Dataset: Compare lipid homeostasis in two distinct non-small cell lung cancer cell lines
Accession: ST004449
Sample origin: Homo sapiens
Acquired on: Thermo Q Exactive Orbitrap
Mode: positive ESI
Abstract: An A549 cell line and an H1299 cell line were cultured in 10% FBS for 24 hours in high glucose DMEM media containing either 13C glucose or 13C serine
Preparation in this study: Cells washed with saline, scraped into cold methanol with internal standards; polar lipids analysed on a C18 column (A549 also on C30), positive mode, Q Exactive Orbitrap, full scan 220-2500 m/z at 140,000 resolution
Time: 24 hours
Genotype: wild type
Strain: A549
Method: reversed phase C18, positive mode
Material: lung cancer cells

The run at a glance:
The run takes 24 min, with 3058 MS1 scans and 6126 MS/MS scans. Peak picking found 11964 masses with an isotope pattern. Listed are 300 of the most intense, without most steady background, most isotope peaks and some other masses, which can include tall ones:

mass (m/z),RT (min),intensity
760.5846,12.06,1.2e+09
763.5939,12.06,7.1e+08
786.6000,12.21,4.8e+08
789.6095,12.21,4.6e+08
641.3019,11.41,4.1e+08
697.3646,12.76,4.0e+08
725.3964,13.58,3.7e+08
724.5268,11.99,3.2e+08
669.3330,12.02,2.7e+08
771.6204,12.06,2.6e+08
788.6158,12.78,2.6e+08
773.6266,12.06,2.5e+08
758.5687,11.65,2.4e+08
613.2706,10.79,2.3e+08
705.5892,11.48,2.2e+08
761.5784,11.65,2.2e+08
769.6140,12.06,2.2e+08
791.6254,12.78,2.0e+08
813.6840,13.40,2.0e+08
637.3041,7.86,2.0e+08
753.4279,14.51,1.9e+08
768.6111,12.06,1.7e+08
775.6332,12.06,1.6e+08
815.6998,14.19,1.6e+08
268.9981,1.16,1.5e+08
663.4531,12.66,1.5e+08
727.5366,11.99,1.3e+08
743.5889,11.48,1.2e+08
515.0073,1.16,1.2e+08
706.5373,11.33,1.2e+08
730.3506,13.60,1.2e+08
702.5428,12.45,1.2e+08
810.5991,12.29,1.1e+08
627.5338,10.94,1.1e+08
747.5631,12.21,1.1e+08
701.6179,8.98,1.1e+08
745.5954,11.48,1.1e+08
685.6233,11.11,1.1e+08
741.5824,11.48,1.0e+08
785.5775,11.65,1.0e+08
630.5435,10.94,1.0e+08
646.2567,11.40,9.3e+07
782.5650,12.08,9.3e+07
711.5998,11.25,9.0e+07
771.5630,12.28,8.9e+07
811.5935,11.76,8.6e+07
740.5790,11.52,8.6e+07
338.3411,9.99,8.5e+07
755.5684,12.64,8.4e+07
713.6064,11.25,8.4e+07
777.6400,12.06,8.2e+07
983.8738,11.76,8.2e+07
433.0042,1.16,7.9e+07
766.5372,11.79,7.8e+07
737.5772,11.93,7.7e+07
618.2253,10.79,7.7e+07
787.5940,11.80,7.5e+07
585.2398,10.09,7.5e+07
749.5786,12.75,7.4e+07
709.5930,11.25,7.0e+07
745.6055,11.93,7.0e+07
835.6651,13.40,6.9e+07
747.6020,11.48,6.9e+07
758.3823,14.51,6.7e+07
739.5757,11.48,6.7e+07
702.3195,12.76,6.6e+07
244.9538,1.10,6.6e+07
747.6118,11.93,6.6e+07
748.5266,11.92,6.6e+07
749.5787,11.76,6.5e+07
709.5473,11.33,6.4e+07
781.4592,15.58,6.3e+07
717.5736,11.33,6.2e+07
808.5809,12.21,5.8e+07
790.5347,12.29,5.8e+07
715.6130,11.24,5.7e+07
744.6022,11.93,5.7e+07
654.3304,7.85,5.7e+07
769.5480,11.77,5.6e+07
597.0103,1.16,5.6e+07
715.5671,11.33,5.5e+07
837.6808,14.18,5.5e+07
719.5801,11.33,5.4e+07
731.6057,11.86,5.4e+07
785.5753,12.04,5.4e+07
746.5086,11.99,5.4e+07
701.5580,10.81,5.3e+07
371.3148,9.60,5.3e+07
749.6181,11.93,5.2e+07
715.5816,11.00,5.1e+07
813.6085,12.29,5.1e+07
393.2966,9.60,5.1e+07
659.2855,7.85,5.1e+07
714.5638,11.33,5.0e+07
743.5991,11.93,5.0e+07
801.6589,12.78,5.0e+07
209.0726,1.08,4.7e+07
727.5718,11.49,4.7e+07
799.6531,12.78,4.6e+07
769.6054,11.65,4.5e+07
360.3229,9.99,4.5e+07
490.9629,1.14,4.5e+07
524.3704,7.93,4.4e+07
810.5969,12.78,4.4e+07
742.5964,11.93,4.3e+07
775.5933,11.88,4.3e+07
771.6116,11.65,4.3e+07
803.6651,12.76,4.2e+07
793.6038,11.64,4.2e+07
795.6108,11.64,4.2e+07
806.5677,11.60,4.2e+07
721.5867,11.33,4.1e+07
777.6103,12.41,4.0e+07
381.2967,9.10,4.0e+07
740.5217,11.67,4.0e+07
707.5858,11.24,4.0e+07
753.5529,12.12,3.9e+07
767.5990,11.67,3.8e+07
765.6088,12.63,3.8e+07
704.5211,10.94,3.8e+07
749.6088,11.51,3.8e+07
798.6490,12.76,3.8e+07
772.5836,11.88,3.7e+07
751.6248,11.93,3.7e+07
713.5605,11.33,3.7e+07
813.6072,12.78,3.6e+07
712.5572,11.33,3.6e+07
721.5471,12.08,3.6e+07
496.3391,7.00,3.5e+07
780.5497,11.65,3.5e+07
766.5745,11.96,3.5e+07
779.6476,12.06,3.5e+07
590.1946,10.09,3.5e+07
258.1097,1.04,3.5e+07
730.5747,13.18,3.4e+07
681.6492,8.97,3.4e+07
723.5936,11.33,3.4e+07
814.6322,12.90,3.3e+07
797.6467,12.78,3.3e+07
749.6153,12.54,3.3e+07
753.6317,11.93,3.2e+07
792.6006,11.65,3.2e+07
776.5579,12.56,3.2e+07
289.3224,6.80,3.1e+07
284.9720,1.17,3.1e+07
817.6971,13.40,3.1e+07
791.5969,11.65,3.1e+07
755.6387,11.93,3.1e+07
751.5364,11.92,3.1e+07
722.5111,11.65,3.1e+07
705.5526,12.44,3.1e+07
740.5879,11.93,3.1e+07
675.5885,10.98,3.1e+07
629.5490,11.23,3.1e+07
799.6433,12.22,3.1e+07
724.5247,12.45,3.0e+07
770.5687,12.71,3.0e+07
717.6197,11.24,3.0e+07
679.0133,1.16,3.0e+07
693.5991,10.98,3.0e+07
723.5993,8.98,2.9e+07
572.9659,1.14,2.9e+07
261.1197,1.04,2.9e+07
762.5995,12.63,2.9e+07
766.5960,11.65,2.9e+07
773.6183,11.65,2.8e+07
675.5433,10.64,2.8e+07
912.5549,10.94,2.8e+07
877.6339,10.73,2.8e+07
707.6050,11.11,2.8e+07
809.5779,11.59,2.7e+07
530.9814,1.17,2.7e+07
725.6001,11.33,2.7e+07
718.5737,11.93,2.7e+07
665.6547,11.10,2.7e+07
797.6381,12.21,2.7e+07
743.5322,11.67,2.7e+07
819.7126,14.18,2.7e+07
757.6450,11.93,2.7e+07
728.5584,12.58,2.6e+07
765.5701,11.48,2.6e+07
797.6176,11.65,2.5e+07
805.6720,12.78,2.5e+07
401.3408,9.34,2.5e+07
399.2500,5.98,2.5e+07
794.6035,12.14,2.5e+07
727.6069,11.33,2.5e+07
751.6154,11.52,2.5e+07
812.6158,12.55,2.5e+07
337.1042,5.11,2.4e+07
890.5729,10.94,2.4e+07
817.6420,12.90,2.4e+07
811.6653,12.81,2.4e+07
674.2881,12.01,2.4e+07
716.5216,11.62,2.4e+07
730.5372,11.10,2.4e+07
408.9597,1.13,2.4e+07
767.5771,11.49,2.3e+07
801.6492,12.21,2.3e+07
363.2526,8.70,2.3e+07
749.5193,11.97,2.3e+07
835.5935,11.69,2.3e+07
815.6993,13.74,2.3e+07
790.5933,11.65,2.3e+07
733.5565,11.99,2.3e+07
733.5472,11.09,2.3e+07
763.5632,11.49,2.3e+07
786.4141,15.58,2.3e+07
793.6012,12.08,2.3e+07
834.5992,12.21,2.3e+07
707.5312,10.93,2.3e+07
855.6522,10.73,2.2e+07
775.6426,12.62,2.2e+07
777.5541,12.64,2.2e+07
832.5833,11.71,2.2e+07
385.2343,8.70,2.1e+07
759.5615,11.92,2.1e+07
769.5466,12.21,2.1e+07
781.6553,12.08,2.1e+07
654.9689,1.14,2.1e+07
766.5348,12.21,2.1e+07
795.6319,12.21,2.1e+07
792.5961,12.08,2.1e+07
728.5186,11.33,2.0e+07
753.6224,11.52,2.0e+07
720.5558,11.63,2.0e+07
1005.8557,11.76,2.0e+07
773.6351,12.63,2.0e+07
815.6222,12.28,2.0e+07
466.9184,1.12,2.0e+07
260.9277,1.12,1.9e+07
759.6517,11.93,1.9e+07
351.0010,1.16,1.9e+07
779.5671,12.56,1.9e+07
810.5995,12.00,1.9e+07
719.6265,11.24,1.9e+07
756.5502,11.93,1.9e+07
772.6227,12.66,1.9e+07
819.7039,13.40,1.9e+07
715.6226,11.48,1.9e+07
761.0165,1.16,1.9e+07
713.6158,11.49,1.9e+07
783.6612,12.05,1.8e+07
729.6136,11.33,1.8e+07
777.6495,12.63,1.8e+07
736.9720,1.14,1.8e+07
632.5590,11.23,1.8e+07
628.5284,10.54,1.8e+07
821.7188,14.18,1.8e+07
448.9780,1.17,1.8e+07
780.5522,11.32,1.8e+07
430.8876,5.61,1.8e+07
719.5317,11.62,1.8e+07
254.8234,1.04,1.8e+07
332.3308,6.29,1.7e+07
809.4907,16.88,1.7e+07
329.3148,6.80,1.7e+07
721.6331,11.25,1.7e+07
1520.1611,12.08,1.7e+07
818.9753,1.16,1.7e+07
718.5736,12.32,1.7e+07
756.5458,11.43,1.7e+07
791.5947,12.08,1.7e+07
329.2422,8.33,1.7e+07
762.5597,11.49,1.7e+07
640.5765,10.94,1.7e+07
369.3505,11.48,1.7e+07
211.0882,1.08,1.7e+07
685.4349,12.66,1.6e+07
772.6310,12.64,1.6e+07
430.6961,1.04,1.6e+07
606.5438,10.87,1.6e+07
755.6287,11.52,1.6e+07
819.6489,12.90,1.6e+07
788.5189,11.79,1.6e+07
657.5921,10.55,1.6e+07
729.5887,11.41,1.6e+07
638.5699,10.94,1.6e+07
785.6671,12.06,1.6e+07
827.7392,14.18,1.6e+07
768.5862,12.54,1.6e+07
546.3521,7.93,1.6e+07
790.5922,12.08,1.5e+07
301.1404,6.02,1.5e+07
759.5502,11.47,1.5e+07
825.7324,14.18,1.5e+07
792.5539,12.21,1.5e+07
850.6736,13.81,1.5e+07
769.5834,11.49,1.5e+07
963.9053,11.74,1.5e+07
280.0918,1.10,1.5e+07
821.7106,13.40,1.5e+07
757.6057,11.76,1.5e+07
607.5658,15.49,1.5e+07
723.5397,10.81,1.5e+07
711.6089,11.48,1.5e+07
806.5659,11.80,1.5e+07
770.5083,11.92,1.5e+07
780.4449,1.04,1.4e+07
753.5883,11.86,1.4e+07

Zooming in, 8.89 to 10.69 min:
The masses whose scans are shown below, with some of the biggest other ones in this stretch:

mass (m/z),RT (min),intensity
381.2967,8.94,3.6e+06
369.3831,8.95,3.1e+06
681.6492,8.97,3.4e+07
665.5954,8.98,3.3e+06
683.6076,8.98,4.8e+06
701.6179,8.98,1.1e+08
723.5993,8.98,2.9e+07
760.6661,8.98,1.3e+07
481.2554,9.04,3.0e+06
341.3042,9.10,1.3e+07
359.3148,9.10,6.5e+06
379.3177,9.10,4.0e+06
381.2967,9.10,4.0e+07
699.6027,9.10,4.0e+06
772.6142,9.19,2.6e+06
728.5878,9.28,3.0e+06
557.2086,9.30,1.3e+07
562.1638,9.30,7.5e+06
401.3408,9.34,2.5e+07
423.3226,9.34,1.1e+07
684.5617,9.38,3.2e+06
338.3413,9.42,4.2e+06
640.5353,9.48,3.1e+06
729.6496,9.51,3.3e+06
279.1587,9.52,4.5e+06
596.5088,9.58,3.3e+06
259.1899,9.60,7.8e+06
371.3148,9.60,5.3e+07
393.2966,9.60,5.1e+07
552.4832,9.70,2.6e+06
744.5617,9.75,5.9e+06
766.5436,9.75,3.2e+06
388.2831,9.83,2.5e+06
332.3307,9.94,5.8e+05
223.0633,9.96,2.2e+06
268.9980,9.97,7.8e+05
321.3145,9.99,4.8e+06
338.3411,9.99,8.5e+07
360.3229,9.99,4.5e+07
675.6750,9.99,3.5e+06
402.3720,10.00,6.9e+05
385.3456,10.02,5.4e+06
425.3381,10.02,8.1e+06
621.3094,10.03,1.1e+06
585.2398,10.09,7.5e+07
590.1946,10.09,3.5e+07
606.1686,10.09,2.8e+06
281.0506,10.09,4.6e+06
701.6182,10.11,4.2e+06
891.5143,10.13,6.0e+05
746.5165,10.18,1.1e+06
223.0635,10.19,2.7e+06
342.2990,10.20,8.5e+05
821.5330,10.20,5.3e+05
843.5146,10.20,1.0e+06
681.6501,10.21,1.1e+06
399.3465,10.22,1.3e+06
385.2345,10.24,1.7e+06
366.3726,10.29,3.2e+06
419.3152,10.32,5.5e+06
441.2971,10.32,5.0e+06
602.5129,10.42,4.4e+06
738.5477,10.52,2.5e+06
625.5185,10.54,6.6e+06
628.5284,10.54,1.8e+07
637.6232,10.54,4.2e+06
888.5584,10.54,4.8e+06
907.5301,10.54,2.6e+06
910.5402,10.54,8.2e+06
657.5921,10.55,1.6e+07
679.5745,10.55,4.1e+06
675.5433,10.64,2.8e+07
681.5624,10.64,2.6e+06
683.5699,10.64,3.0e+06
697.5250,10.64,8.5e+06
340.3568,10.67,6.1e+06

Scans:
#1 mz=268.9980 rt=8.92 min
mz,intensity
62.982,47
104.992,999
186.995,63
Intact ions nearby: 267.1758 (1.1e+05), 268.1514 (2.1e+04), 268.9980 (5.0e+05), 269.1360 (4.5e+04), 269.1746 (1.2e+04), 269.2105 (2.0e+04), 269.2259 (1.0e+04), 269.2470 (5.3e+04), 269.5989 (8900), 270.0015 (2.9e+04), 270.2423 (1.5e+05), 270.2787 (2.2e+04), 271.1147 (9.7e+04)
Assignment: Reads as salt cluster ion (C6H9O6Na4+). Confidence 0.97.

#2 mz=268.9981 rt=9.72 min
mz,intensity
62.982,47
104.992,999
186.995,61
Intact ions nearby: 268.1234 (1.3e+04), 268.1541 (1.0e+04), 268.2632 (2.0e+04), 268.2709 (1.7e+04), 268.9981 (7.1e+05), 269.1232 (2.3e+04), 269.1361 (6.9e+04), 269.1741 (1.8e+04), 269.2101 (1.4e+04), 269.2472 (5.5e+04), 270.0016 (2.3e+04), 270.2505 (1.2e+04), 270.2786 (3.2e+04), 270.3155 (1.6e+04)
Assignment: Reads as salt cluster ion (C6H9O6Na4+). Confidence 0.97.

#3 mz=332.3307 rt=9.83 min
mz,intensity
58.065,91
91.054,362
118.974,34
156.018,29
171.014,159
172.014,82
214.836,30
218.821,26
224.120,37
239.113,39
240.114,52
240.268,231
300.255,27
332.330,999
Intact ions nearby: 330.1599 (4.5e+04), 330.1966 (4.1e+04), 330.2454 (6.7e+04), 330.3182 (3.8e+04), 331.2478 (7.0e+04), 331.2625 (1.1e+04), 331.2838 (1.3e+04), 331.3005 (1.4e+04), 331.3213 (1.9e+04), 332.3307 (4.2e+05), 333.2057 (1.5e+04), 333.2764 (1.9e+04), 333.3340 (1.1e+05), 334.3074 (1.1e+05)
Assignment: [M]+ of C23H42N; a weak lead is Benzyl-dimethyl-tetradecylammonium, CCCCCCCCCCCCCC[N+](C)(C)Cc1ccccc1 or something close to it. Confidence 0.61. Likely class: Benzene and substituted derivatives.
Peak formulas, by exact mass:
  332.330 C23H42N+ precursor
  240.268 C16H34N+
  91.054 C7H7+
  58.065 C3H8N+

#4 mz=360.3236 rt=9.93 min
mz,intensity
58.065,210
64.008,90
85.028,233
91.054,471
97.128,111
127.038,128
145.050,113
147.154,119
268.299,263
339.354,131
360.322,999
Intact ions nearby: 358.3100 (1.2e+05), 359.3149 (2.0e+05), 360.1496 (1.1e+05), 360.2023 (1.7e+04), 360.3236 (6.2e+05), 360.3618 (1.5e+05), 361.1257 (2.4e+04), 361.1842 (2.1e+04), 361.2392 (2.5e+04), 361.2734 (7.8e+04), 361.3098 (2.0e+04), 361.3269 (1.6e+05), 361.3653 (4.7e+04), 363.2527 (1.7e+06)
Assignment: By mass alone: 91.054 C7H7+, 85.028 C4H5O2+, 58.065 C3H8N+. Commonly read as 91.054 (benzyl or tropylium), though other structures fit.

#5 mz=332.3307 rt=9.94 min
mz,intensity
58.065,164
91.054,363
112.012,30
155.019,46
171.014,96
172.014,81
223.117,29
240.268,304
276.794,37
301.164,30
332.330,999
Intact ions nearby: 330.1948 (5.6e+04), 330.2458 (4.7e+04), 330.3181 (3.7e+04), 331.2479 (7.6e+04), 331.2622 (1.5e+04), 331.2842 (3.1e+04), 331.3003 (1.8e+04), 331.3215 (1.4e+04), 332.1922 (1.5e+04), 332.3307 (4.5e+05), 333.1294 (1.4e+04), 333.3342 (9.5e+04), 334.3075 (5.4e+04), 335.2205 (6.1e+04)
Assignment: [M]+ of C23H42N; a weak lead is Benzyl-dimethyl-tetradecylammonium, CCCCCCCCCCCCCC[N+](C)(C)Cc1ccccc1 or something close to it. Confidence 0.60. Likely class: Benzene and substituted derivatives.
Peak formulas, by exact mass:
  332.330 C23H42N+ precursor
  240.268 C16H34N+
  91.054 C7H7+
  58.065 C3H8N+

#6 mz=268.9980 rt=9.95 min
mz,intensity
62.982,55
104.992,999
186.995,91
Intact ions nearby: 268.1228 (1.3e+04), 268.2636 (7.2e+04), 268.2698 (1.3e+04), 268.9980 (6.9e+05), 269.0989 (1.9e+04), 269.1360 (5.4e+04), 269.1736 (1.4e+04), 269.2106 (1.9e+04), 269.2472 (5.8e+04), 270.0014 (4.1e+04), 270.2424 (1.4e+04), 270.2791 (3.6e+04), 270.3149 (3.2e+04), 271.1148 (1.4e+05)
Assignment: Reads as salt cluster ion (C6H9O6Na4+). Confidence 0.97.

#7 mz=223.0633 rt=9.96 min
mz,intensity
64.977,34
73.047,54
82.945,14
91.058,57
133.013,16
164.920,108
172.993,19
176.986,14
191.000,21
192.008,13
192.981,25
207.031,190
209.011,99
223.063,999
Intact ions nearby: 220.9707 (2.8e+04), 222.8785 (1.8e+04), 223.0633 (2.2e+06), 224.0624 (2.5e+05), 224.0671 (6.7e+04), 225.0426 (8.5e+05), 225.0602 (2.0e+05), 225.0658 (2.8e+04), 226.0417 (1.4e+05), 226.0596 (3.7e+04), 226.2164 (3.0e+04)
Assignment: Likely siloxane background ion. Confidence 0.95.

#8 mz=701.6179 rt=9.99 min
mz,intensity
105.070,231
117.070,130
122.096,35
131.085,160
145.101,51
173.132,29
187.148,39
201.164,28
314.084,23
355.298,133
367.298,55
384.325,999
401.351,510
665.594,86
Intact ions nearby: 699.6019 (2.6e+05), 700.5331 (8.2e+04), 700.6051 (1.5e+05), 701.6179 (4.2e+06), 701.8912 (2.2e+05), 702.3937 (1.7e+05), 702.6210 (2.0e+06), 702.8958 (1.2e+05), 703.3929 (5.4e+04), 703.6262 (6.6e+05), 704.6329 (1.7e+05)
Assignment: Ion formula probably C44H81N2O4+. Confidence 0.67. Likely class: Fatty Acyls.
Possible structures for C44H80N2O4 [M+H]+ (probability):
  CCCCCCC(O)CCCCCCCCCCC(=O)NCc1cccc(CNC(=O)CCCCCCCCCCC(O)CCCCCC)c1, p=0.33
  none of these, p=0.67
Peak formulas, by exact mass:
  665.594 C44H77N2O2+
  401.351 C26H45N2O+
  384.325 C26H42NO+
  367.298 C26H39O+
  355.298 C25H39O+
  145.101 C11H13+
  131.085 C10H11+
  117.070 C9H9+
  105.070 C8H9+

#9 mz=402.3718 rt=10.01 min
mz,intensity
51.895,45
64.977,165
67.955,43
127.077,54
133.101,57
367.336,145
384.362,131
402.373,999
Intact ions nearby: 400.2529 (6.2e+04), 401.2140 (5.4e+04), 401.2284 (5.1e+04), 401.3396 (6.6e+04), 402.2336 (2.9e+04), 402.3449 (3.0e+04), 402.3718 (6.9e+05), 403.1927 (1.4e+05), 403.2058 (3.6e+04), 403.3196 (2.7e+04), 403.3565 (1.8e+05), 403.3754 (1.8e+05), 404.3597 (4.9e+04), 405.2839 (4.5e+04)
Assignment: Ion formula probably C27H48NO+. Confidence 0.71.
Possible structures for C27H47NO [M+H]+ (probability):
  CC(CN)CCCC(C)C1CCC2C3CC=C4CC(O)CCC4(C)C3CCC12C, p=0.26
  7-aminocholesterol, CC(C)CCCC(C)C1CCC2C3C(N)C=C4CC(O)CCC4(C)C3CCC12C, p=0.18
  CC(CCCC(C)(C)N)C1CCC2C3CC=C4CC(O)CCC4(C)C3CCC12C, p=0.08
  none of these, p=0.48
Peak formulas, by exact mass:
  402.373 C27H48NO+ precursor
  384.362 C27H46N+
  367.336 C27H43+
  133.101 C10H13+

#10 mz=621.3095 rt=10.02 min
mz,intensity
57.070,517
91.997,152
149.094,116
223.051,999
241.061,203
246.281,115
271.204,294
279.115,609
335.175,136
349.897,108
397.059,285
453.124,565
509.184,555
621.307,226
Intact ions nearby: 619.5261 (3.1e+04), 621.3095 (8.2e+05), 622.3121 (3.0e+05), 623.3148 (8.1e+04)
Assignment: [M+H]+ of C33H50O7P2; a weak lead is CC(C)(C)c1ccc(OP2OCC3(CO2)COP(=O)(Oc2ccc(C(C)(C)C)cc2C(C)(C)C)OC3)c(C(C)(C)C)c1 or something close to it. Confidence 0.51.
Peak formulas, by exact mass:
  621.307 C33H51O7P2+ precursor
  509.184 C25H35O7P2+
  397.059 C17H19O7P2+
  335.175 C12H33O6P2+
  279.115 C15H20O3P+
  271.204 C19H27O+
  223.051 C11H12O3P+
  57.070 C4H9+

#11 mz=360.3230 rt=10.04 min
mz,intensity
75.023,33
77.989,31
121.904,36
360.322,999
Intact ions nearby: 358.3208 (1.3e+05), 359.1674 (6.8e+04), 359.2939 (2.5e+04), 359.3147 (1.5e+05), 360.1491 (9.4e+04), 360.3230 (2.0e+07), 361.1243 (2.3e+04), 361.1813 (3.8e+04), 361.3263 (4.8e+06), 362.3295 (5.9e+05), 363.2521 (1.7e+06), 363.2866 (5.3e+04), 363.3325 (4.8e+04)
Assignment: Composition C22H43NNaO+; not identified further. This ion alone may not settle the call.

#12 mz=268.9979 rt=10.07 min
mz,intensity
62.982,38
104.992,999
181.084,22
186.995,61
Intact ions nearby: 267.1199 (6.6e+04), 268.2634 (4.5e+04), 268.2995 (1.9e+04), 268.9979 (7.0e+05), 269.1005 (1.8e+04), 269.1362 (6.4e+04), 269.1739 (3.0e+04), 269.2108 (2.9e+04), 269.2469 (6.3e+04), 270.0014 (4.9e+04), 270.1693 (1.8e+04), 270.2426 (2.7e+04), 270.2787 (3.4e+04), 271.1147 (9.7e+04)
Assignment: Reads as salt cluster ion (C6H9O6Na4+). Confidence 0.97.

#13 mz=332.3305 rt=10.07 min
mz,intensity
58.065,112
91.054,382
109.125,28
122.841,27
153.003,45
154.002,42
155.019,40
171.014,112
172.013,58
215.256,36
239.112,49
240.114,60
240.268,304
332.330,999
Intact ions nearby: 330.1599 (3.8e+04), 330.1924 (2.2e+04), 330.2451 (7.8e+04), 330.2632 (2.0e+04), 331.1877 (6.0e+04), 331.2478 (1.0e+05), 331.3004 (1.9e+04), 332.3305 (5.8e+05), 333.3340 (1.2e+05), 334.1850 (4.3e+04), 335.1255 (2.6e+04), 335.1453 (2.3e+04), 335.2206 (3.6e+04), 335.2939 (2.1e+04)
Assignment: [M]+ of C23H42N; a weak lead is Benzyl-dimethyl-tetradecylammonium, CCCCCCCCCCCCCC[N+](C)(C)Cc1ccccc1 or something close to it. Confidence 0.61. Likely class: Benzene and substituted derivatives.
Peak formulas, by exact mass:
  332.330 C23H42N+ precursor
  240.268 C16H34N+
  91.054 C7H7+
  58.065 C3H8N+

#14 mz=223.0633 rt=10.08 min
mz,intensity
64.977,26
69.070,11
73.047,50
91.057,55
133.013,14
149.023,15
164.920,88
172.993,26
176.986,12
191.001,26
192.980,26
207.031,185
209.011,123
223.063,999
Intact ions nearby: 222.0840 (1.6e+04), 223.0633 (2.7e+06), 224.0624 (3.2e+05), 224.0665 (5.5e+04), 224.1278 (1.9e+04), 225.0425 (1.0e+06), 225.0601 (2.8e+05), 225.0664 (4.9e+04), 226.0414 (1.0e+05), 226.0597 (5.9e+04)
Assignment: Likely siloxane background ion. Confidence 0.95.

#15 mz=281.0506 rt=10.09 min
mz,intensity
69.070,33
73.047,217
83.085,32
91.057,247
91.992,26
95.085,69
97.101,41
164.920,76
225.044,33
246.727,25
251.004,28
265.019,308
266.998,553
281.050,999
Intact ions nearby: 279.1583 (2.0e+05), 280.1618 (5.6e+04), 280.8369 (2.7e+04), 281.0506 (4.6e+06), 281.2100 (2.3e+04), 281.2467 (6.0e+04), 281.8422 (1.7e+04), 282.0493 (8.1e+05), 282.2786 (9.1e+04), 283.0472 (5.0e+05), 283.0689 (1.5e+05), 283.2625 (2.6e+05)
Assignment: Likely siloxane background ion. Confidence 0.95.

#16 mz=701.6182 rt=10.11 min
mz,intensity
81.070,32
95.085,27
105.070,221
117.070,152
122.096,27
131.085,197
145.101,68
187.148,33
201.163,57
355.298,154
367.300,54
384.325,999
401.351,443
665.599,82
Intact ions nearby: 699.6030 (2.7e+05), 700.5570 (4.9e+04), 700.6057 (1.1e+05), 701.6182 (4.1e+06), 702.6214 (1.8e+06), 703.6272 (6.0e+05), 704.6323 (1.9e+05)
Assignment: Ion formula probably C44H81N2O4+. Confidence 0.67. Likely class: Fatty Acyls.
Possible structures for C44H80N2O4 [M+H]+ (probability):
  CCCCCCC(O)CCCCCCCCCCC(=O)NCc1cccc(CNC(=O)CCCCCCCCCCC(O)CCCCCC)c1, p=0.33
  none of these, p=0.67
Peak formulas, by exact mass:
  665.599 C44H77N2O2+
  401.351 C26H45N2O+
  384.325 C26H42NO+
  367.300 C26H39O+
  355.298 C25H39O+
  201.163 C15H21+
  145.101 C11H13+
  131.085 C10H11+
  117.070 C9H9+
  105.070 C8H9+

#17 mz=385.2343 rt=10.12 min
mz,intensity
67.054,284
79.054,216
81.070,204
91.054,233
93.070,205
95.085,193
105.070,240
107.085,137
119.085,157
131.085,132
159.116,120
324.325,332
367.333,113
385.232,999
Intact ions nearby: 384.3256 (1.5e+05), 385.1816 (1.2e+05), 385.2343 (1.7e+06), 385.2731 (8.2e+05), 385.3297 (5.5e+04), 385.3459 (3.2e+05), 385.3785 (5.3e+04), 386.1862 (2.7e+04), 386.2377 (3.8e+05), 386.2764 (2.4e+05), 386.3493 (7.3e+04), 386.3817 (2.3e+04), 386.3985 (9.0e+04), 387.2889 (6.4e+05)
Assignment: C22H34NaO4+; most likely C22H34O4 as [M+Na]+. No structure assigned. Confidence 0.86.
Peak formulas, by exact mass:
  385.232 C22H34NaO4+ precursor
  159.116 C12H15+
  131.085 C10H11+
  119.085 C9H11+
  107.085 C8H11+
  105.070 C8H9+
  95.085 C7H11+
  93.070 C7H9+
  91.054 C7H7+
  81.070 C6H9+
  79.054 C6H7+
  67.054 C5H7+

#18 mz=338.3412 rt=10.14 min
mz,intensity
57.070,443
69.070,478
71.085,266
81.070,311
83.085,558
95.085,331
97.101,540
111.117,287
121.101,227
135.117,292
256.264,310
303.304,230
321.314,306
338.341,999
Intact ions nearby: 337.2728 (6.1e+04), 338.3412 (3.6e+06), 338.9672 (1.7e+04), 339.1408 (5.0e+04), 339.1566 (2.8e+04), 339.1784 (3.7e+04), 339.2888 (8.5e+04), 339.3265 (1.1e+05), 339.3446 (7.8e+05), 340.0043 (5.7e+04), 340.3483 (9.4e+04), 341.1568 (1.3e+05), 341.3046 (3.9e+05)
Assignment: Appears at about the same time as scan 11, and together they fit one molecule, C22H43NO, as [M+Na]+ there and [M+H]+ here. [M+H]+ of FA 22:1 amide, C22H43NO; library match, given at the level the spectrum supports. The chain is known only by its carbons and double bonds. Compound class: fatty acid amide.
Peak formulas, by exact mass:
  338.341 C22H44NO+ precursor
  321.314 C22H41O+
  303.304 C22H39+
  135.117 C10H15+
  121.101 C9H13+
  111.117 C8H15+
  97.101 C7H13+
  95.085 C7H11+
  83.085 C6H11+
  81.070 C6H9+
  71.085 C5H11+
  69.070 C5H9+
  57.070 C4H9+

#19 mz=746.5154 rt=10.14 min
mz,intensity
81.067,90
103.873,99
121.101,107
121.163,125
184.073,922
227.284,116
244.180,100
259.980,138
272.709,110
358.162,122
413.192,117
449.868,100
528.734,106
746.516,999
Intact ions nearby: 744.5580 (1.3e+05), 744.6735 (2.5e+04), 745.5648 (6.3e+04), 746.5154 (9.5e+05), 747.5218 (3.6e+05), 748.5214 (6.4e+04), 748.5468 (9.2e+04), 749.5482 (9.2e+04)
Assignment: By mass alone: 121.101 C9H13+. Tentative formulas, best first: C41H73NNaO9+, score 0.12.

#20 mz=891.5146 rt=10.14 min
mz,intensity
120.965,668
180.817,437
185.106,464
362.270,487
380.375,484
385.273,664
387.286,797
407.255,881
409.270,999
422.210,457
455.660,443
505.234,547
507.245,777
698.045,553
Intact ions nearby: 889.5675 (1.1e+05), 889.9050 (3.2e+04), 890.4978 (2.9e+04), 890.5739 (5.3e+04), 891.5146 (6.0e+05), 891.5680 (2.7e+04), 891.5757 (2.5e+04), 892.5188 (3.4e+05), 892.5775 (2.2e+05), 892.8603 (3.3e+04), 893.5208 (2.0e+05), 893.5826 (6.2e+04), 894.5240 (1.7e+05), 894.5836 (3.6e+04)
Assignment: Ion formula probably C50H77NaO10P+. This scan alone may not settle the call.

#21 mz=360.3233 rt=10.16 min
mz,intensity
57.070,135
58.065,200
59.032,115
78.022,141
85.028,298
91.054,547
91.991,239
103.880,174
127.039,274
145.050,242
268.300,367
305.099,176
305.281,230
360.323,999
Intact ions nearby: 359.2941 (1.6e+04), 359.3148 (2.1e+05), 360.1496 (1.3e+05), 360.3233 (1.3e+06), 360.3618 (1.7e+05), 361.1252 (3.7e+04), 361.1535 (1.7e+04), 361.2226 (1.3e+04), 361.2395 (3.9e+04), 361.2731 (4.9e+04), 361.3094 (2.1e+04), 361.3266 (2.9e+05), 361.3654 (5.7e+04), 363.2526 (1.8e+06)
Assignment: Appears at about the same time as scan 18, and together they fit one molecule, C22H43NO, as [M+H]+ there and [M+Na]+ here. Going by this scan only: By mass alone: 127.039 C6H7O3+, 91.054 C7H7+, 85.028 C4H5O2+, 58.065 C3H8N+, 57.070 C4H9+. Commonly read as 91.054 (benzyl or tropylium), though other structures fit.

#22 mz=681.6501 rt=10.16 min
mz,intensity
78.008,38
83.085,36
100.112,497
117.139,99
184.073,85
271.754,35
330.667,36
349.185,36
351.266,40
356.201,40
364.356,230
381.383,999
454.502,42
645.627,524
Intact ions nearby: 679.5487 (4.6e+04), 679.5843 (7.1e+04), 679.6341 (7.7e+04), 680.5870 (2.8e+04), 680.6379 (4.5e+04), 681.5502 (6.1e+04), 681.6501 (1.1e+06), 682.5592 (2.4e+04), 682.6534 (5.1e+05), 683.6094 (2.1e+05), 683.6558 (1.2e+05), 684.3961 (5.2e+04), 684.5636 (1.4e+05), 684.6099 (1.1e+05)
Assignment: C42H85N2O4+; most likely C42H84N2O4 as [M+H]+. No structure assigned. Confidence 0.98. Likely class: Fatty Acyls.
Peak formulas, by exact mass:
  645.627 C42H81N2O2+
  381.383 C24H49N2O+
  364.356 C24H46NO+
  117.139 C6H17N2+
  100.112 C6H14N+

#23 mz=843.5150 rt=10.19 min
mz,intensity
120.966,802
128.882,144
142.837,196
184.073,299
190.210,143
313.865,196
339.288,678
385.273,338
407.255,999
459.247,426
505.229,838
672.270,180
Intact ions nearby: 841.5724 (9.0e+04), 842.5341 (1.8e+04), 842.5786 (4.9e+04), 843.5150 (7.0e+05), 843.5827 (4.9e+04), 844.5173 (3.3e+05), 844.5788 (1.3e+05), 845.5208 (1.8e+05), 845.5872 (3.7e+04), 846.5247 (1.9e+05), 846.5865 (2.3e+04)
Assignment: Ion formula probably C46H77NaO10P+.
Peak formulas, by exact mass:
  459.247 C21H41NaO7P+
  385.273 C25H37O3+
  339.288 C21H39O3+

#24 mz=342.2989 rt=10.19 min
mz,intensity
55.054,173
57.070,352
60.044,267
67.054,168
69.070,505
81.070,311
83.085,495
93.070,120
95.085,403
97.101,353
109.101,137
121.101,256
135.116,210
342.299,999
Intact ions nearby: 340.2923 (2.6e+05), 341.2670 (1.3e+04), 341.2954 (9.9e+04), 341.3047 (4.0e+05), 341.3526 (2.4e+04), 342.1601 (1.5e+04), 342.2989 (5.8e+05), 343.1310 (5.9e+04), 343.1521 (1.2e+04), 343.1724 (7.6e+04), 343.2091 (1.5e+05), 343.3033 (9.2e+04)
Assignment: Ion formula probably C20H40NO3+. Confidence 0.67.
Peak formulas, by exact mass:
  342.299 C20H40NO3+ precursor
  135.116 C10H15+
  121.101 C9H13+
  109.101 C8H13+
  97.101 C7H13+
  95.085 C7H11+
  93.070 C7H9+
  83.085 C6H11+
  81.070 C6H9+
  69.070 C5H9+
  67.054 C5H7+
  60.044 C2H6NO+
  57.070 C4H9+
  55.054 C4H7+

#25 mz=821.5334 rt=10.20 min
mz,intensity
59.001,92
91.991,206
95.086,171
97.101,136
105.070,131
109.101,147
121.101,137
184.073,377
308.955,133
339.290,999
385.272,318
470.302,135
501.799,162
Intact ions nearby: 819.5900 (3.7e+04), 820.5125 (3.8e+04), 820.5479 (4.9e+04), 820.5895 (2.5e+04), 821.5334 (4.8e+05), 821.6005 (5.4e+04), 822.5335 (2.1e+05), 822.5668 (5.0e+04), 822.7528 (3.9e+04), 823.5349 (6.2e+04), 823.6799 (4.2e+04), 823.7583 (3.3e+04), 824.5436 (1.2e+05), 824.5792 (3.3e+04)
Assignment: By mass alone: 121.101 C9H13+, 109.101 C8H13+, 105.070 C8H9+, 97.101 C7H13+, 95.086 C7H11+.

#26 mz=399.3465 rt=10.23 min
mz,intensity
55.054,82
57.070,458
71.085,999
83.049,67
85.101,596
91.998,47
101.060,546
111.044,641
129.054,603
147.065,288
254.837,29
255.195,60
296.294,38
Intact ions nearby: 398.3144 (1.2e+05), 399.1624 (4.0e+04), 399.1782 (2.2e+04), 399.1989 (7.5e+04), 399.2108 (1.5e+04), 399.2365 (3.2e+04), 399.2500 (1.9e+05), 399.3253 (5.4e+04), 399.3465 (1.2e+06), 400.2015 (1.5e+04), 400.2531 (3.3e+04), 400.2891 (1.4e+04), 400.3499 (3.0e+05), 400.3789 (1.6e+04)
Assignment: C24H47O4+; most likely C24H46O4 as [M+H]+. No structure assigned. Confidence 0.99. Likely class: Fatty Acyls.
Possible structures for C24H46O4 [M+H]+ (probability):
  bis(7-methyloctyl) hexanedioate, CC(C)CCCCCCOC(=O)CCCCC(=O)OCCCCCCC(C)C, p=0.16
  dinonyl hexanedioate, CCCCCCCCCOC(=O)CCCCC(=O)OCCCCCCCCC, p=0.03
  none of these, p=0.81
Peak formulas, by exact mass:
  255.195 C15H27O3+
  147.065 C6H11O4+
  129.054 C6H9O3+
  111.044 C6H7O2+
  101.060 C5H9O2+
  85.101 C6H13+
  83.049 C5H7O+
  71.085 C5H11+
  57.070 C4H9+
  55.054 C4H7+

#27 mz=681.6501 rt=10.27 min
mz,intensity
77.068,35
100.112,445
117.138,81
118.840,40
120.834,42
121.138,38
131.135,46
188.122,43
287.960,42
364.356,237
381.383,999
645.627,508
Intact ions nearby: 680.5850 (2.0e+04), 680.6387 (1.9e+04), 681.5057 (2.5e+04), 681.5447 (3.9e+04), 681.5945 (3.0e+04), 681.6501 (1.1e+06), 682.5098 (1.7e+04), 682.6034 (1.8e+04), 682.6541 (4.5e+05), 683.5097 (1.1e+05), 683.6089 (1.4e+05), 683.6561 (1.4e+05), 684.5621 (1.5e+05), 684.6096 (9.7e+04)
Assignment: C42H85N2O4+; most likely C42H84N2O4 as [M+H]+. No structure assigned. Confidence 0.99. Likely class: Fatty Acyls.
Peak formulas, by exact mass:
  645.627 C42H81N2O2+
  381.383 C24H49N2O+
  364.356 C24H46NO+
  117.138 C6H17N2+
  100.112 C6H14N+

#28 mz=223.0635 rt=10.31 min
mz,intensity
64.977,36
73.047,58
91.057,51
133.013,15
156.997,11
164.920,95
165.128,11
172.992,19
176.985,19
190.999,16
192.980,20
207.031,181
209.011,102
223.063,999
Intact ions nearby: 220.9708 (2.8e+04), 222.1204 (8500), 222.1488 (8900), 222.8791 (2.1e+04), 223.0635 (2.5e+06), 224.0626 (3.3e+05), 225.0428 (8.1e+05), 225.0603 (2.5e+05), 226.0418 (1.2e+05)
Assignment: Likely siloxane background ion. Confidence 0.95.

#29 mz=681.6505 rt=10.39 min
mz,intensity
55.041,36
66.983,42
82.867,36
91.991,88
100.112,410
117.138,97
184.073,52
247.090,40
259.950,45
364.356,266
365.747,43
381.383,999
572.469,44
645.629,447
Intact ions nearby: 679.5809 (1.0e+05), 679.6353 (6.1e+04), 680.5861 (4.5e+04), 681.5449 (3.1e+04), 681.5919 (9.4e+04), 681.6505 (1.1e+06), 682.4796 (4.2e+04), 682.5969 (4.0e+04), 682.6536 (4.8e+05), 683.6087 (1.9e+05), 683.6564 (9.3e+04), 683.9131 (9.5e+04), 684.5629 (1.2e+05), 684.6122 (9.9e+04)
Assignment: C42H85N2O4+; most likely C42H84N2O4 as [M+H]+. No structure assigned. Confidence 0.97. Likely class: Fatty Acyls.
Peak formulas, by exact mass:
  645.629 C42H81N2O2+
  381.383 C24H49N2O+
  364.356 C24H46NO+
  117.138 C6H17N2+
  100.112 C6H14N+

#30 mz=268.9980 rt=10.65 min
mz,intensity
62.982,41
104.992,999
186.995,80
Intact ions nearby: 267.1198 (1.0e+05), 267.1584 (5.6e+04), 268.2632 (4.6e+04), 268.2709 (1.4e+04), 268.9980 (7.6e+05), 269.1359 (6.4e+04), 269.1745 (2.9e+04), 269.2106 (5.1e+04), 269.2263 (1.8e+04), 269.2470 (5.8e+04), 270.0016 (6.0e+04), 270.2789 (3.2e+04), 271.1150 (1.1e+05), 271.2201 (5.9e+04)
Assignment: Reads as salt cluster ion (C6H9O6Na4+). Confidence 0.97.

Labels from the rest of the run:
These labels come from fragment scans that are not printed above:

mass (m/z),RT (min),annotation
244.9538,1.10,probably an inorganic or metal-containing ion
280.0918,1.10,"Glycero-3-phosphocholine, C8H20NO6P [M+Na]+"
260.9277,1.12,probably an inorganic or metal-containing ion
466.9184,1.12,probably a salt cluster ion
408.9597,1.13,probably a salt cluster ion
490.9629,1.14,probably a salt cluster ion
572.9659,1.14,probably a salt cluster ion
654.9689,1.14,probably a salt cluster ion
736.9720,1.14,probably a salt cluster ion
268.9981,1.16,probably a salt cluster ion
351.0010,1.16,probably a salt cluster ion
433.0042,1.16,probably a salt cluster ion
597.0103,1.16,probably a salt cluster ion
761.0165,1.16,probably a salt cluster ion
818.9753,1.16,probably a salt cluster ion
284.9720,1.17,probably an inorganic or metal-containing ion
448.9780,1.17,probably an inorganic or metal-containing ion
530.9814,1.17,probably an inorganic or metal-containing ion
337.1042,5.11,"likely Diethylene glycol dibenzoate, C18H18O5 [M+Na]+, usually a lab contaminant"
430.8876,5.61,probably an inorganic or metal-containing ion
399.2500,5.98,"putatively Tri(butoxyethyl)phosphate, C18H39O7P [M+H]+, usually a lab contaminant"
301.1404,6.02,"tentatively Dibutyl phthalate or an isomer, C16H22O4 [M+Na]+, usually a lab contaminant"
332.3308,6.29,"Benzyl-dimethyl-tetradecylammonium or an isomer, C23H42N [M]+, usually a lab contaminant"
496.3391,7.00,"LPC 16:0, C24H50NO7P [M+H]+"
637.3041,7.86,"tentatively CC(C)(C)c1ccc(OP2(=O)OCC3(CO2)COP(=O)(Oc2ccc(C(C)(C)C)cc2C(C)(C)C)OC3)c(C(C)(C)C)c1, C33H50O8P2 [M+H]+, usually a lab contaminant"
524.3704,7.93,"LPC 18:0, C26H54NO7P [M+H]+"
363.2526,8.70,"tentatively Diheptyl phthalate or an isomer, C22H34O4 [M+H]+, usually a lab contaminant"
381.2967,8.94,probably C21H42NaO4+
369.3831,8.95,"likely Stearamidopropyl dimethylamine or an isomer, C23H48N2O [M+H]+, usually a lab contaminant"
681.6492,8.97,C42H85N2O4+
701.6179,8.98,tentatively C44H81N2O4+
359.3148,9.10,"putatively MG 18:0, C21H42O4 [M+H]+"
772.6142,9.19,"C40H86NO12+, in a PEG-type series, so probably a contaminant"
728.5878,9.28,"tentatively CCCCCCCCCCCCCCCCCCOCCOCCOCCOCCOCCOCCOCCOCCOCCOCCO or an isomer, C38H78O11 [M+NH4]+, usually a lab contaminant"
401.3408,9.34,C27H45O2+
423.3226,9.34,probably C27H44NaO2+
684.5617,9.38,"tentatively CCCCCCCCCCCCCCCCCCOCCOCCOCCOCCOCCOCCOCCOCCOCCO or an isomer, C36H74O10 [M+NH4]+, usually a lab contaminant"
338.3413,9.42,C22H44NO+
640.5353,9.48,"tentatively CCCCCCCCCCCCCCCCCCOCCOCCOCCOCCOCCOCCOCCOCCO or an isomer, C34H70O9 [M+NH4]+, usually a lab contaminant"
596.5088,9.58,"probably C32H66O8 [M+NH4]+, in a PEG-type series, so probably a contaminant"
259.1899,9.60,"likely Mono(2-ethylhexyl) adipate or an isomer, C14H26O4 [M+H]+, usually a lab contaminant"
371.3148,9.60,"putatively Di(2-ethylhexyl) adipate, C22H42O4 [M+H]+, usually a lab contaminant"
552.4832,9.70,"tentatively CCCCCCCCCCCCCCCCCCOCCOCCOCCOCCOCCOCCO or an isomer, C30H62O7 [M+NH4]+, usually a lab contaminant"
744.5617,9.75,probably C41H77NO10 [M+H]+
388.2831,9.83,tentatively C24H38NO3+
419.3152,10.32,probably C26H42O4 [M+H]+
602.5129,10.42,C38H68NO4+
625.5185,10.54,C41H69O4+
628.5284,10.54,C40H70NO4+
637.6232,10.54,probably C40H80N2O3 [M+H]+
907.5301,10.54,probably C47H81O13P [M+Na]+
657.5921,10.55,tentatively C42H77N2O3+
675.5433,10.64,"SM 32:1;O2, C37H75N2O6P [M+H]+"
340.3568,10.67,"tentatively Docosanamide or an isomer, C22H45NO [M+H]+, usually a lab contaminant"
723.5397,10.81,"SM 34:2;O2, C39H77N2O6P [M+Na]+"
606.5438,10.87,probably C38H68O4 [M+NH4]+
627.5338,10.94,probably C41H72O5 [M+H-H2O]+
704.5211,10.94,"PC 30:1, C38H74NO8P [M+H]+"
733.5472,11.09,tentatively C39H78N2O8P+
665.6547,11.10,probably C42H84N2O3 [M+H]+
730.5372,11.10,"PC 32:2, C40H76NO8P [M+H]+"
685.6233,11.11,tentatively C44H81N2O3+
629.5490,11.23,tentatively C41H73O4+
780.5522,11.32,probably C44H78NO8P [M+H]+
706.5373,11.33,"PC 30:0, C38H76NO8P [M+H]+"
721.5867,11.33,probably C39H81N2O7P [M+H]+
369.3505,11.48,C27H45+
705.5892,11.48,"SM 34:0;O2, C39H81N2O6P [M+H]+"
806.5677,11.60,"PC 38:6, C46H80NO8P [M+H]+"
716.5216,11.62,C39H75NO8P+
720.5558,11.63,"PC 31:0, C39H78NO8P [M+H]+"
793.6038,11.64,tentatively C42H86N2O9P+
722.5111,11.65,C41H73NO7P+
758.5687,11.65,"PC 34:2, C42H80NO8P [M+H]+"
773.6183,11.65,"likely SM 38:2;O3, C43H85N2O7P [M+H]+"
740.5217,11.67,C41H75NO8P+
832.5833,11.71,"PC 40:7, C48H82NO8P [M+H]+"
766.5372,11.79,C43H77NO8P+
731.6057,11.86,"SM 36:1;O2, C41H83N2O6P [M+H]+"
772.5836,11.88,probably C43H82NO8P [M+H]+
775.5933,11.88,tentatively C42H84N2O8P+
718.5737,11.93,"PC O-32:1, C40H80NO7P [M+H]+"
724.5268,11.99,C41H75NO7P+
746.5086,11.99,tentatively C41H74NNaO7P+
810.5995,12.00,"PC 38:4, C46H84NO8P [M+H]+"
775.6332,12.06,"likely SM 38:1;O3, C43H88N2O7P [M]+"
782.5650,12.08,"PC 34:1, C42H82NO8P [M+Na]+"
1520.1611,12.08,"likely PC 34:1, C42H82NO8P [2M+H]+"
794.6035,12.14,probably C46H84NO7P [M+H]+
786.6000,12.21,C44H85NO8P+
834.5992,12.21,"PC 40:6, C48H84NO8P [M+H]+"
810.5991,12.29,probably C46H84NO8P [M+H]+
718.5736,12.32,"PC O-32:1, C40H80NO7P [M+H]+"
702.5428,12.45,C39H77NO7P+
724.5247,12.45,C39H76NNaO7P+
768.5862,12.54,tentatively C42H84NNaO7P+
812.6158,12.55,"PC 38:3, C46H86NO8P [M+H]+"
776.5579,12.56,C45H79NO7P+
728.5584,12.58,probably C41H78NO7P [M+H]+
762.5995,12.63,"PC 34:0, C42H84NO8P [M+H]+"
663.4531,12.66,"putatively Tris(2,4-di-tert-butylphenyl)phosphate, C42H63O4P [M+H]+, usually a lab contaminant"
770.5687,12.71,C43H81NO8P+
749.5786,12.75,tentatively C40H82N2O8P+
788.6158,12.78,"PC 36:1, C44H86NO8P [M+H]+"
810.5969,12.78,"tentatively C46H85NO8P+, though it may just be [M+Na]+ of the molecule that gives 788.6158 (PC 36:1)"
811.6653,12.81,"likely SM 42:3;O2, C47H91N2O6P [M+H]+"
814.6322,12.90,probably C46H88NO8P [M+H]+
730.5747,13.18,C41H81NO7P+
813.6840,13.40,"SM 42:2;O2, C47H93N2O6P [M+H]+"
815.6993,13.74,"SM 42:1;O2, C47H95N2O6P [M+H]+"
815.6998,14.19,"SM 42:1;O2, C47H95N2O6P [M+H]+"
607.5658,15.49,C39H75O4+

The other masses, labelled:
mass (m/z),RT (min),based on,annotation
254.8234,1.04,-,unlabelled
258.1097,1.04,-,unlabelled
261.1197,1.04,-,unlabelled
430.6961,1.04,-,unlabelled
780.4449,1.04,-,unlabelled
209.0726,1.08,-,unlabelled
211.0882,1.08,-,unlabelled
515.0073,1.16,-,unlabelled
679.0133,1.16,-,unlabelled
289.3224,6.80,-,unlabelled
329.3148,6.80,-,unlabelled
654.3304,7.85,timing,"probably [M+NH4]+ of the molecule that gives 637.3041 (C33H50O8P2), usually a lab contaminant"
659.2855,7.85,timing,"probably [M+Na]+ of the molecule that gives 637.3041 (C33H50O8P2), usually a lab contaminant"
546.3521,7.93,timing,probably [M+Na]+ of the molecule that gives 524.3704 (LPC 18:0)
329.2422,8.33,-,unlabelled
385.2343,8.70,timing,"probably [M+Na]+ of the molecule that gives 363.2526 (tentatively Diheptyl phthalate or an isomer), usually a lab contaminant"
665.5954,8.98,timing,probably [M+H-2H2O]+ of the molecule that gives 701.6179 (tentatively C44H80N2O4)
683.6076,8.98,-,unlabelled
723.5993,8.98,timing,probably [M+Na]+ of the molecule that gives 701.6179 (tentatively C44H80N2O4)
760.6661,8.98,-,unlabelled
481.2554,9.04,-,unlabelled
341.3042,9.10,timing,probably [M+H-H2O]+ of the molecule that gives 359.3148 (putatively MG 18:0)
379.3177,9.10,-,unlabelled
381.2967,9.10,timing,probably [M+Na]+ of the molecule that gives 359.3148 (putatively MG 18:0)
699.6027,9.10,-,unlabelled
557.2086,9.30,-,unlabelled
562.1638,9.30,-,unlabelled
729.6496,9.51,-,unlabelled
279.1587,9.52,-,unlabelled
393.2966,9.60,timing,"probably [M+Na]+ of the molecule that gives 371.3148 (putatively Di(2-ethylhexyl) adipate), usually a lab contaminant"
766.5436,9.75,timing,probably [M+Na]+ of the molecule that gives 744.5617 (C41H77NO10)
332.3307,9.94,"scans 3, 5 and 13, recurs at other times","tentatively Benzyl-dimethyl-tetradecylammonium or an isomer, C23H42N [M]+, usually a lab contaminant (perhaps background, or a peak's tail)"
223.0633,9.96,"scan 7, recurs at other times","probably a siloxane background ion (perhaps background, or a peak's tail)"
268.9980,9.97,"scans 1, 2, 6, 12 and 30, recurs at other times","probably a salt cluster ion (perhaps background, or a peak's tail)"
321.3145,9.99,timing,"probably [M+H-NH3]+ of the molecule that gives 338.3411 (putatively FA 22:1 amide), usually a lab contaminant"
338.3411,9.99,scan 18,"putatively FA 22:1 amide, C22H43NO [M+H]+, usually a lab contaminant"
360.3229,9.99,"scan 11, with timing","probably [M+Na]+ of the molecule that gives 338.3411 (putatively FA 22:1 amide), usually a lab contaminant"
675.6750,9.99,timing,"probably [2M+H]+ of the molecule that gives 338.3411 (putatively FA 22:1 amide), usually a lab contaminant"
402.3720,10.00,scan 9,tentatively C27H48NO+
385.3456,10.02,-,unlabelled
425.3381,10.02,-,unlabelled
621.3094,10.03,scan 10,"tentatively CC(C)(C)c1ccc(OP2OCC3(CO2)COP(=O)(Oc2ccc(C(C)(C)C)cc2C(C)(C)C)OC3)c(C(C)(C)C)c1 or an isomer, C33H50O7P2 [M+H]+, usually a lab contaminant"
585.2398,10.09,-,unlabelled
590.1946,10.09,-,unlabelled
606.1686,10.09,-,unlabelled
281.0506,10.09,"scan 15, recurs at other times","probably a siloxane background ion (perhaps background, or a peak's tail)"
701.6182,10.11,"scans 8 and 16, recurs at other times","tentatively C44H81N2O4+ (perhaps background, or a peak's tail)"
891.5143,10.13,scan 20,tentatively C50H77NaO10P+
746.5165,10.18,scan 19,unlabelled
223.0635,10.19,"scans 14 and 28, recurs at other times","probably a siloxane background ion (perhaps background, or a peak's tail)"
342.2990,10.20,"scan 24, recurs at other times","tentatively C20H40NO3+ (perhaps background, or a peak's tail)"
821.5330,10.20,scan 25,unlabelled
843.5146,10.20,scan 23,tentatively C46H77NaO10P+
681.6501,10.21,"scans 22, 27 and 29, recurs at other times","probably C42H84N2O4 [M+H]+ (perhaps background, or a peak's tail)"
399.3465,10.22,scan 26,probably C24H46O4 [M+H]+
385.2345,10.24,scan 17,probably C22H34O4 [M+Na]+
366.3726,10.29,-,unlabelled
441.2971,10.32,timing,probably [M+Na]+ of the molecule that gives 419.3152 (C26H42O4)
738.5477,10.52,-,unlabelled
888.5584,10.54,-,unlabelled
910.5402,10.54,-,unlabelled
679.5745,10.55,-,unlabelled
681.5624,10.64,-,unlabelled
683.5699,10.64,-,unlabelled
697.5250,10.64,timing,probably [M+Na]+ of the molecule that gives 675.5433 (SM 32:1;O2)
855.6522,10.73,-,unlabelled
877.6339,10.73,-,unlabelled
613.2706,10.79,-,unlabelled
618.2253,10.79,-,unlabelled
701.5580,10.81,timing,probably [M+H]+ of the molecule that gives 723.5397 (SM 34:2;O2)
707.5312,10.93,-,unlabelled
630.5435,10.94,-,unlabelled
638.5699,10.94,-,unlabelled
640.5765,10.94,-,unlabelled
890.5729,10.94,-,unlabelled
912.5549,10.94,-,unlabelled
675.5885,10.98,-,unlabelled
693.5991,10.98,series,"likely an ethoxylated polymer, one of a series with steps of C2H4O"
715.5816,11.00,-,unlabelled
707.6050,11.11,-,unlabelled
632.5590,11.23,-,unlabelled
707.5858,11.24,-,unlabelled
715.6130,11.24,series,"likely an ethoxylated polymer, one of a series with steps of C2H4O"
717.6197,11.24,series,"likely an ethoxylated polymer, one of a series with steps of C2H4O"
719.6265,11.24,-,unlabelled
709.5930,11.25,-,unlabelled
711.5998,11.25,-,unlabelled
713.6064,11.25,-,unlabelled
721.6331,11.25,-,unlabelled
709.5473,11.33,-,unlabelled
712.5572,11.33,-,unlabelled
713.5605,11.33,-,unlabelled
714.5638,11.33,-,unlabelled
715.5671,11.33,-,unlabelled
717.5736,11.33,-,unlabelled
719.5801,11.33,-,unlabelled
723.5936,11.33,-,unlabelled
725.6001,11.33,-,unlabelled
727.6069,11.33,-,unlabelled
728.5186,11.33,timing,probably [M+Na]+ of the molecule that gives 706.5373 (PC 30:0)
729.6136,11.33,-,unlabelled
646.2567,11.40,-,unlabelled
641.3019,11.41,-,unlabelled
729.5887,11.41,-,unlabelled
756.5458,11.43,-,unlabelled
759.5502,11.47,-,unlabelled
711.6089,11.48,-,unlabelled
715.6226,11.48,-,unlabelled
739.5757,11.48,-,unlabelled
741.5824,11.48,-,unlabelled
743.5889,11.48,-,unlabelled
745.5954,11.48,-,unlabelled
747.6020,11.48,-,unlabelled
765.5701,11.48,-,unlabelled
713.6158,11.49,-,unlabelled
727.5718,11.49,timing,probably [M+Na]+ of the molecule that gives 705.5892 (SM 34:0;O2)
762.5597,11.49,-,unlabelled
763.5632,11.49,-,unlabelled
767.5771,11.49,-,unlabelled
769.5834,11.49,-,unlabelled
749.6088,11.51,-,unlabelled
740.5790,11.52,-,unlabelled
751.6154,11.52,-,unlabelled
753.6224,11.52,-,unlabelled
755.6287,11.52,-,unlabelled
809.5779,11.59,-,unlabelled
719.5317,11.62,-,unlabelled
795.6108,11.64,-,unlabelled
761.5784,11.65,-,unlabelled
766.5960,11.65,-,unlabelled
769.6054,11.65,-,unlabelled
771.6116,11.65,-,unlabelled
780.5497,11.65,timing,probably [M+Na]+ of the molecule that gives 758.5687 (PC 34:2)
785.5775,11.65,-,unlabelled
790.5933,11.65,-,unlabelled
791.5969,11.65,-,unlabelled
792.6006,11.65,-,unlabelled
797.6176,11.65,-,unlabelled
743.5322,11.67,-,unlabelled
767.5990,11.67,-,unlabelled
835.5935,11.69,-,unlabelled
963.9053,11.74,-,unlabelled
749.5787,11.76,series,"likely an ethoxylated polymer, one of a series with steps of C2H4O"
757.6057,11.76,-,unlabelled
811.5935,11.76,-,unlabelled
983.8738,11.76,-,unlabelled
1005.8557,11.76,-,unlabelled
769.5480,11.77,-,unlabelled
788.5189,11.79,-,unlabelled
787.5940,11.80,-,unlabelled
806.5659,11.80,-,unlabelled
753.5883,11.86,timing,probably [M+Na]+ of the molecule that gives 731.6057 (SM 36:1;O2)
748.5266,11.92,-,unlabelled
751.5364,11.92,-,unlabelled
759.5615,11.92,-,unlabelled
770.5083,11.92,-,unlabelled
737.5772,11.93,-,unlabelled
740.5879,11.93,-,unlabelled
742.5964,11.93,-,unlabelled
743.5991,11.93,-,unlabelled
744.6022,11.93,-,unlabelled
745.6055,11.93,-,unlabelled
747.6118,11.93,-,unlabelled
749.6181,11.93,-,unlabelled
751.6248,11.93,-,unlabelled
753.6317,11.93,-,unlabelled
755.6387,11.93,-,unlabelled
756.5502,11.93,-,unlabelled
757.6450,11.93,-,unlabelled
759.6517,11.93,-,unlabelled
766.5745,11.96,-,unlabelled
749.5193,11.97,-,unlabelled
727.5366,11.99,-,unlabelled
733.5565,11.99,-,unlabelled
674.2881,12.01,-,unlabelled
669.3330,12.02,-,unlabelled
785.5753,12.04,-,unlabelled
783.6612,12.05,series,"likely an ethoxylated polymer, one of a series with steps of C2H4O"
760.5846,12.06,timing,probably [M+H]+ of the molecule that gives 782.5650 (PC 34:1)
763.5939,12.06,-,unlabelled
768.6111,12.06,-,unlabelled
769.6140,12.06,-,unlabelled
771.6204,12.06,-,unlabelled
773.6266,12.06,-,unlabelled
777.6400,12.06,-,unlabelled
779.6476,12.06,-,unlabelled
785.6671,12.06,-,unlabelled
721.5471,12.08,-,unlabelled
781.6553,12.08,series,"likely an ethoxylated polymer, one of a series with steps of C2H4O"
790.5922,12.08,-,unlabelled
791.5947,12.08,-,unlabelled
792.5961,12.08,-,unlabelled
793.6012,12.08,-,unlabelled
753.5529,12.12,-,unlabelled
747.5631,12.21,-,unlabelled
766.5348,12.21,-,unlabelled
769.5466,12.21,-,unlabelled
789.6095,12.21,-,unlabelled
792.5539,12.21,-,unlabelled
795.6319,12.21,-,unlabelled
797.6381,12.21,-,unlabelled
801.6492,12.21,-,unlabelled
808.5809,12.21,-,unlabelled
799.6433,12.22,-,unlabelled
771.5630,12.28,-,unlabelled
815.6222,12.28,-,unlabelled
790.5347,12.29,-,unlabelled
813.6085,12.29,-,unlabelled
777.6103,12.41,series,"likely an ethoxylated polymer, one of a series with steps of C2H4O"
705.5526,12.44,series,"likely an ethoxylated polymer, one of a series with steps of C2H4O"
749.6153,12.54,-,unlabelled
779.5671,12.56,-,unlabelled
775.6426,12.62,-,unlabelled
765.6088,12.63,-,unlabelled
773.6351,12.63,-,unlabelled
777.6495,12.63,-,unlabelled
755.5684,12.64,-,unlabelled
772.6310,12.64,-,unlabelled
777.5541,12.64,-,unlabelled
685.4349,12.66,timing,"probably [M+Na]+ of the molecule that gives 663.4531 (putatively Tris(2,4-di-tert-butylphenyl)phosphate), usually a lab contaminant"
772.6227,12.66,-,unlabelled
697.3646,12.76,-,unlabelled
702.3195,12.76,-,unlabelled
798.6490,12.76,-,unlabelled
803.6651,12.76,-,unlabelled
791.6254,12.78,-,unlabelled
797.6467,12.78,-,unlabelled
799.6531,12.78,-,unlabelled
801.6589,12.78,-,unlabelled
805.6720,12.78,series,"likely an ethoxylated polymer, one of a series with steps of C2H4O"
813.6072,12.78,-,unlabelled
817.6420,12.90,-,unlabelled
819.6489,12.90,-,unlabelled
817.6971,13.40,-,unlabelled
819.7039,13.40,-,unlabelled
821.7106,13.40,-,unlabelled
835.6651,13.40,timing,probably [M+Na]+ of the molecule that gives 813.6840 (SM 42:2;O2)
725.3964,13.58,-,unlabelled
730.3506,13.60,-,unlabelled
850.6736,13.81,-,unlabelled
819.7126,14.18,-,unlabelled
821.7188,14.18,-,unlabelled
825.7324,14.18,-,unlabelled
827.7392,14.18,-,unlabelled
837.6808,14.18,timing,probably [M+Na]+ of the molecule that gives 815.6998 (SM 42:1;O2)
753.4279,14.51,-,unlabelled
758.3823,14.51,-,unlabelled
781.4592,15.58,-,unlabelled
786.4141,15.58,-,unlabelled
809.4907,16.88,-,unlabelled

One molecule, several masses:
- At 7.86 min, 3 masses probably come from one molecule, tentatively CC(C)(C)c1ccc(OP2(=O)OCC3(CO2)COP(=O)(Oc2ccc(C(C)(C)C)cc2C(C)(C)C)OC3)c(C(C)(C)C)c1 (C33H50O8P2), usually a lab contaminant: 637.3041 [M+H]+, 659.2855 [M+Na]+ and 654.3304 [M+NH4]+.
- At 7.93 min, 2 masses probably come from one molecule, LPC 18:0 (C26H54NO7P): 524.3704 [M+H]+ and 546.3521 [M+Na]+.
- At 8.70 min, 2 masses probably come from one molecule, tentatively Diheptyl phthalate or an isomer (C22H34O4), usually a lab contaminant: 363.2526 [M+H]+ and 385.2343 [M+Na]+.
- At 8.98 min, 3 masses probably come from one molecule, C44H80N2O4: 701.6179 [M+H]+, 723.5993 [M+Na]+ and 665.5954 [M+H-2H2O]+.
- At 9.10 min, 3 masses probably come from one molecule, putatively MG 18:0 (C21H42O4): 359.3148 [M+H]+, 381.2967 [M+Na]+ and 341.3042 [M+H-H2O]+.
- At 9.60 min, 2 masses probably come from one molecule, putatively Di(2-ethylhexyl) adipate (C22H42O4), usually a lab contaminant: 371.3148 [M+H]+ and 393.2966 [M+Na]+.
- At 9.75 min, 2 masses probably come from one molecule, C41H77NO10: 744.5617 [M+H]+ and 766.5436 [M+Na]+.
- At 9.99 min, 4 masses probably come from one molecule, putatively FA 22:1 amide (C22H43NO), usually a lab contaminant: 338.3411 [M+H]+, 360.3229 [M+Na]+, 675.6750 [2M+H]+ and 321.3145 [M+H-NH3]+.
- At 10.32 min, 2 masses probably come from one molecule, C26H42O4: 419.3152 [M+H]+ and 441.2971 [M+Na]+.
- At 10.64 min, 2 masses probably come from one molecule, SM 32:1;O2 (C37H75N2O6P): 675.5433 [M+H]+ and 697.5250 [M+Na]+.
- At 10.81 min, 2 masses probably come from one molecule, SM 34:2;O2 (C39H77N2O6P): 723.5397 [M+Na]+ and 701.5580 [M+H]+.
- At 11.33 min, 2 masses probably come from one molecule, PC 30:0 (C38H76NO8P): 706.5373 [M+H]+ and 728.5186 [M+Na]+.
- At 11.48 min, 2 masses probably come from one molecule, SM 34:0;O2 (C39H81N2O6P): 705.5892 [M+H]+ and 727.5718 [M+Na]+.
- At 11.65 min, 2 masses probably come from one molecule, PC 34:2 (C42H80NO8P): 758.5687 [M+H]+ and 780.5497 [M+Na]+.
- At 11.86 min, 2 masses probably come from one molecule, SM 36:1;O2 (C41H83N2O6P): 731.6057 [M+H]+ and 753.5883 [M+Na]+.
- At 12.08 min, 2 masses probably come from one molecule, PC 34:1 (C42H82NO8P): 782.5650 [M+Na]+ and 760.5846 [M+H]+.
- At 12.66 min, 2 masses probably come from one molecule, putatively Tris(2,4-di-tert-butylphenyl)phosphate (C42H63O4P), usually a lab contaminant: 663.4531 [M+H]+ and 685.4349 [M+Na]+.
- At 13.40 min, 2 masses probably come from one molecule, SM 42:2;O2 (C47H93N2O6P): 813.6840 [M+H]+ and 835.6651 [M+Na]+.
- At 14.19 min, 2 masses probably come from one molecule, SM 42:1;O2 (C47H95N2O6P): 815.6998 [M+H]+ and 837.6808 [M+Na]+.